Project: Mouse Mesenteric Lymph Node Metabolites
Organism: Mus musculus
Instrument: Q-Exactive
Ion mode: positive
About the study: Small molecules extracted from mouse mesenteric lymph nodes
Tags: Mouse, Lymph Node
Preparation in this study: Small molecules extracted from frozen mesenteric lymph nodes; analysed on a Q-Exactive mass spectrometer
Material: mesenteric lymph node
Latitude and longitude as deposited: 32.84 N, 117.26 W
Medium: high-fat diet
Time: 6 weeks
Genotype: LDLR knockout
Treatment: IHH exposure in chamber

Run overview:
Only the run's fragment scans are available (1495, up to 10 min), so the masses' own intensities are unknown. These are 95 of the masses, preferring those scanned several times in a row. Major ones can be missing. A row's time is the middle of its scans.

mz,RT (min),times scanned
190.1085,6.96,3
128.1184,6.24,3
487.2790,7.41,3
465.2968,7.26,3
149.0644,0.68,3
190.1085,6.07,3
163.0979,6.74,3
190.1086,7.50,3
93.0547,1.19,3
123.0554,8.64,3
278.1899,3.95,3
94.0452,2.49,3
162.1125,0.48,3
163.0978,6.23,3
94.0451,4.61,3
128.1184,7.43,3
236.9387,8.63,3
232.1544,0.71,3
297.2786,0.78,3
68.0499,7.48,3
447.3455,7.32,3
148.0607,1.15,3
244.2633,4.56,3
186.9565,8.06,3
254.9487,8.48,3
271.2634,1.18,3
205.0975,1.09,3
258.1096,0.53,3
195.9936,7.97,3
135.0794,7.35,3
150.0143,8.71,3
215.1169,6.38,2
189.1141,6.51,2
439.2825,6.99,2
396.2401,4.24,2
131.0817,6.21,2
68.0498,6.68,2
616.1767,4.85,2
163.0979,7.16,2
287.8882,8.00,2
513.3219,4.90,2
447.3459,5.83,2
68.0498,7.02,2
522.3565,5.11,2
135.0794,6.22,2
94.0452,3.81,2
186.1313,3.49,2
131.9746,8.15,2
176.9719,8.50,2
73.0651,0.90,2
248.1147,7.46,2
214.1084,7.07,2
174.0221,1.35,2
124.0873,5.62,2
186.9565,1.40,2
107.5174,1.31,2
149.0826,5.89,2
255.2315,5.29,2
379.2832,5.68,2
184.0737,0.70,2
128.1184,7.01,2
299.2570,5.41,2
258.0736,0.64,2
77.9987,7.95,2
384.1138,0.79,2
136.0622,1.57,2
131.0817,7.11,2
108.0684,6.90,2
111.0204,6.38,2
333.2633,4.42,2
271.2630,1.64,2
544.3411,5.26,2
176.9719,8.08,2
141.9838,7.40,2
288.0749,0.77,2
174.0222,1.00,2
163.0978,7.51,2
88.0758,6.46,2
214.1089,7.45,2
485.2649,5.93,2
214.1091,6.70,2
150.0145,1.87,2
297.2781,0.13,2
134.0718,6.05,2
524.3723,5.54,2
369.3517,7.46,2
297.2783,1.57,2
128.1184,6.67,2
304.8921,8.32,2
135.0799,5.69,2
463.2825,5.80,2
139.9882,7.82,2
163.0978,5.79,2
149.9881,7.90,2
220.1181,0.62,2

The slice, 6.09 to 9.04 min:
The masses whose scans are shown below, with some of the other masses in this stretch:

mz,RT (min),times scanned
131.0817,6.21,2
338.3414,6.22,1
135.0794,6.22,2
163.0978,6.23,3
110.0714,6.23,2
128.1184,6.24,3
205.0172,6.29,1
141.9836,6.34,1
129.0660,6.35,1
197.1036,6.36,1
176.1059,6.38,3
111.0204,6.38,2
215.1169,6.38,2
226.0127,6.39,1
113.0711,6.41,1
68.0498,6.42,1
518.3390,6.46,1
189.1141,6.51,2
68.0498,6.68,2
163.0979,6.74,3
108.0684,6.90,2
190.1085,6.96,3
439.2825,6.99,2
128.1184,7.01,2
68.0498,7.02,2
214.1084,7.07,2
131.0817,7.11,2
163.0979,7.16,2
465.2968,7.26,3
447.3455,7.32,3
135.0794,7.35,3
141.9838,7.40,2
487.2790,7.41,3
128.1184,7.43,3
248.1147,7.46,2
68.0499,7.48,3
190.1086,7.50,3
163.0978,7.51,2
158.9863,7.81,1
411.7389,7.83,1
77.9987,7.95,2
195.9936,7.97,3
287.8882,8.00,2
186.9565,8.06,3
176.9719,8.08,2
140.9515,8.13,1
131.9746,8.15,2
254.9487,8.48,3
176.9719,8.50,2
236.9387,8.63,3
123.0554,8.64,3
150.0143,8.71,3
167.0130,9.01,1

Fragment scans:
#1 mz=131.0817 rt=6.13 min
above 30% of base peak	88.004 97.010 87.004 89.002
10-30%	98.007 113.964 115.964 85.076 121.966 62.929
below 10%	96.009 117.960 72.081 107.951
Ion formula probably C5H11N2O2+. Some main peaks are unassigned, so the spectrum may be mixed.

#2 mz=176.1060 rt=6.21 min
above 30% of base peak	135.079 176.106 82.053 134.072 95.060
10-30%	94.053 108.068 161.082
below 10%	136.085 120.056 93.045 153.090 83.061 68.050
Ion formula probably C11H14NO+. The call may need more than this one scan.

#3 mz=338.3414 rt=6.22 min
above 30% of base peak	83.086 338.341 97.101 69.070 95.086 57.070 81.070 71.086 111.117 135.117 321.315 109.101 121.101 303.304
Likely formula C22H43NO ([M+H]+, ion C22H44NO+). Estimated probability 0.95. Likely class: Fatty Acyls.
Assigned peaks: 338.341 = C22H44NO+ precursor | 321.315 = C22H41O+ (NH3 lost) | 303.304 = C22H39+ (H2O + NH3 lost) | 135.117 = C10H15+ | 121.101 = C9H13+ | 111.117 = C8H15+ | 109.101 = C8H13+ | 97.101 = C7H13+ | 95.086 = C7H11+ | 83.086 = C6H11+ | 81.070 = C6H9+ | 71.086 = C5H11+ | 69.070 = C5H9+ | 57.070 = C4H9+

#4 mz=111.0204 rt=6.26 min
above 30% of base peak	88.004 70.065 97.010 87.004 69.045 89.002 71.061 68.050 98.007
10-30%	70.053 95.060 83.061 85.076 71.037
No confident formula. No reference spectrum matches.

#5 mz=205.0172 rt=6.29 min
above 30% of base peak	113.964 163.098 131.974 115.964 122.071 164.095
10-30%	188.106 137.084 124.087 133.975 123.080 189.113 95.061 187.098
No confident formula. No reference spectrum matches.

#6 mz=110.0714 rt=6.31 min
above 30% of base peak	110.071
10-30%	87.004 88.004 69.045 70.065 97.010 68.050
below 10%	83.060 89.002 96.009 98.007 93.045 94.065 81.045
Ion formula C5H8N3+; adduct and structure open. This scan alone may not settle the call.

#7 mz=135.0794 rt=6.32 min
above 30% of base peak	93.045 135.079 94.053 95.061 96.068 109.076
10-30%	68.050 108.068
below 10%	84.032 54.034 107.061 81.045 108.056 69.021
Precursor loses HCN to 108.068. By mass alone: 107.061 C6H7N2+, 95.061 C5H7N2+, 93.045 C5H5N2+, 68.050 C4H6N+. No confident formula. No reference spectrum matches.

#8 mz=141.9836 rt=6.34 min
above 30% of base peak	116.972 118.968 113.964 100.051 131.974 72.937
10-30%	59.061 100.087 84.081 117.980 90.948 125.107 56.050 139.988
No confident formula. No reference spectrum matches.

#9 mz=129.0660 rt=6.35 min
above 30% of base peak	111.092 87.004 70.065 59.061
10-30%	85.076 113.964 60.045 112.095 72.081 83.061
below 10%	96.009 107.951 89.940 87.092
Likely formula C5H8N2O2 ([M+H]+, ion C5H9N2O2+). Some main peaks are unassigned, so the spectrum may be mixed.

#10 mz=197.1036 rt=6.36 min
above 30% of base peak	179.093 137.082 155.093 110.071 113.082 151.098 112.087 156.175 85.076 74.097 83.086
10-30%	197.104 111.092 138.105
Ion formula probably C8H13N4O2+. Estimated probability 0.72.
Assigned peaks: 197.104 = C8H13N4O2+ precursor | 179.093 = C8H11N4O+ (H2O lost) | 155.093 = C6H11N4O+ (C2H2O lost) | 151.098 = C7H11N4+ (CH2O2 lost) | 137.082 = C6H9N4+ (C2H4O2 lost) | 113.082 = C4H9N4+ (C4H4O2 lost) | 112.087 = C5H10N3+ (C3H3NO2 lost) | 111.092 = C6H11N2+ (C2H2N2O2 lost) | 110.071 = C5H8N3+ (C3H5NO2 lost) | 85.076 = C4H9N2+ | 83.086 = C6H11+

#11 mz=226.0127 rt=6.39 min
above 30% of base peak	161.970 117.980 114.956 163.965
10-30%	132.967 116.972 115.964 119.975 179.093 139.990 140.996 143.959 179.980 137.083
Likely inorganic or metal-containing ion. Estimated probability 0.80.

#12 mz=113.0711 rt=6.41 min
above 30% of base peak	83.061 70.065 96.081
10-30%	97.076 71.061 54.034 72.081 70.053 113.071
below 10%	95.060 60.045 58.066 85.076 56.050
Likely formula C5H8N2O ([M+H]+, ion C5H9N2O+). Estimated probability 0.78.
Assigned peaks: 113.071 = C5H9N2O+ precursor | 95.060 = C5H7N2+ (H2O lost) | 85.076 = C4H9N2+ (CO lost) | 83.061 = C4H7N2+ (CH2O lost) | 71.061 = C3H7N2+ (C2H2O lost) | 70.065 = C4H8N+ (HNCO lost) | 60.045 = C2H6NO+ (C3H3N lost) | 58.066 = C3H8N+ (C2HNO lost) | 56.050 = C3H6N+ (C2H3NO lost) | 54.034 = C3H4N+ (C2H5NO lost)

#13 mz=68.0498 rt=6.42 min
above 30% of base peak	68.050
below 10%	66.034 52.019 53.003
Likely formula C4H5N ([M+H]+, ion C4H6N+).

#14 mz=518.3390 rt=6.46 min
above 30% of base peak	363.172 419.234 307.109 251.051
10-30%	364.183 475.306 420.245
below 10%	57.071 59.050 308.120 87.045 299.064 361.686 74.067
Ion formula probably C30H49NO4P+. Estimated probability 0.70.
Structure candidates for C30H45O4P [M+NH4]+, most likely first: C=COP(=O)(Oc1ccc(C(C)(C)C)cc1C(C)(C)C)Oc1ccc(C(C)(C)C)cc1C(C)(C)C (in silico), p=0.18 | other, p=0.82
Assigned peaks: 419.234 = C24H36O4P+ (C6H13N lost) | 364.183 = C20H29O4P+• | 363.172 = C20H28O4P+ | 307.109 = C16H20O4P+ | 59.050 = C3H7O+ | 57.071 = C4H9+

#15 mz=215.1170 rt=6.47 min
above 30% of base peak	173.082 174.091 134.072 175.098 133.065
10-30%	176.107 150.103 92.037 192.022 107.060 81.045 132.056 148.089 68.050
By mass alone: 107.060 C6H7N2+, 81.045 C4H5N2+, 68.050 C4H6N+. No confident formula. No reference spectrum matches.

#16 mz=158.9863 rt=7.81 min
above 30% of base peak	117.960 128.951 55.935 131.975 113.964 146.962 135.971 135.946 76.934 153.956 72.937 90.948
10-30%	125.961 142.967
Likely inorganic or metal-containing ion. Estimated probability 0.80.

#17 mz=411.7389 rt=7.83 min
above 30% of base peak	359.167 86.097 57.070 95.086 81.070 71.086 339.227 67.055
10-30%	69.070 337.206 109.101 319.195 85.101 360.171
By mass alone: 109.101 C8H13+, 95.086 C7H11+, 86.097 C5H12N+, 85.101 C6H13+, 81.070 C6H9+, 71.086 C5H11+, 69.070 C5H9+, 67.055 C5H7+, 57.070 C4H9+. Often a marker: 86.097 (leucine or isoleucine immonium); isomers are possible. No confident formula. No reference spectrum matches.

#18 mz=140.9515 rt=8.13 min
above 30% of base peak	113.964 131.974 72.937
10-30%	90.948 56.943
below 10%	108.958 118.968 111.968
Likely inorganic or metal-containing ion. Estimated probability 0.80.

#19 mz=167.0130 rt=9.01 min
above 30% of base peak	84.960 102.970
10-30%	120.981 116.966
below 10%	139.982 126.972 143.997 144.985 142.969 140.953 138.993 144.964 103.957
Likely inorganic or metal-containing ion. Estimated probability 0.80.

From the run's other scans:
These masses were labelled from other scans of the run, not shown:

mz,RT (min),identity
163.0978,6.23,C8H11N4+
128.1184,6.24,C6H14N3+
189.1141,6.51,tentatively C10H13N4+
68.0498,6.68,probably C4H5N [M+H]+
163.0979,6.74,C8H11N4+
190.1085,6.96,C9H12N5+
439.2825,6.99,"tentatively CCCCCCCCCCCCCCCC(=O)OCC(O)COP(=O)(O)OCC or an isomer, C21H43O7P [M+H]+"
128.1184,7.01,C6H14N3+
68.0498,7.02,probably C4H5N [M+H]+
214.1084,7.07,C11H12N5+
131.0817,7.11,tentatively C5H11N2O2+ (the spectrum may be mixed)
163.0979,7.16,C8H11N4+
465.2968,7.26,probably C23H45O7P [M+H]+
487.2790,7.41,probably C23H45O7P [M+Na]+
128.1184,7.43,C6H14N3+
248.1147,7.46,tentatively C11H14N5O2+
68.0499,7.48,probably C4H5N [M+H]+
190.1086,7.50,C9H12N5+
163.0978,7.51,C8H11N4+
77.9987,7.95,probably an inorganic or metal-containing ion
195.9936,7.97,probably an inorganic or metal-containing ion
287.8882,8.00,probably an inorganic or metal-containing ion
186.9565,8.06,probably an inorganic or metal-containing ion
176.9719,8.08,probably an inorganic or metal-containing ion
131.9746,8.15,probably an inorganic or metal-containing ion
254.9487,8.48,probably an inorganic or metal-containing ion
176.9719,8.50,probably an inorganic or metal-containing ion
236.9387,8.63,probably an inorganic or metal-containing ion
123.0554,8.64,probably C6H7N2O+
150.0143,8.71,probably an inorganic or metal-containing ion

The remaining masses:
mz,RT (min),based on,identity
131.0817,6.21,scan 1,tentatively C5H11N2O2+ (the spectrum may be mixed)
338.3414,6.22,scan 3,probably C22H43NO [M+H]+
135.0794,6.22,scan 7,unassigned
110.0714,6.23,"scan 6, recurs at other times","probably C5H8N3+ (perhaps background, or a peak's tail)"
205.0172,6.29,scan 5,unassigned
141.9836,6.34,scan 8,unassigned
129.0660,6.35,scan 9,probably C5H8N2O2 [M+H]+ (the spectrum may be mixed)
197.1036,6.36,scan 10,tentatively C8H13N4O2+
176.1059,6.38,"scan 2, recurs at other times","tentatively C11H14NO+ (perhaps background, or a peak's tail)"
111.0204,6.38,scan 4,unassigned
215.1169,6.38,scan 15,unassigned
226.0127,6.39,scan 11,probably an inorganic or metal-containing ion
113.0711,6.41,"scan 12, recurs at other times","probably C5H8N2O [M+H]+ (perhaps background, or a peak's tail)"
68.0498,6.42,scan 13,probably C4H5N [M+H]+
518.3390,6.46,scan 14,tentatively C30H49NO4P+
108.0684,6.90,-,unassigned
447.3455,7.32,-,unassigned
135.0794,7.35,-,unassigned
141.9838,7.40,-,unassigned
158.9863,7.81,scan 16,probably an inorganic or metal-containing ion
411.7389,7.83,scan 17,unassigned
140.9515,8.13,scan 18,probably an inorganic or metal-containing ion
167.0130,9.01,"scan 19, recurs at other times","probably an inorganic or metal-containing ion (perhaps background, or a peak's tail)"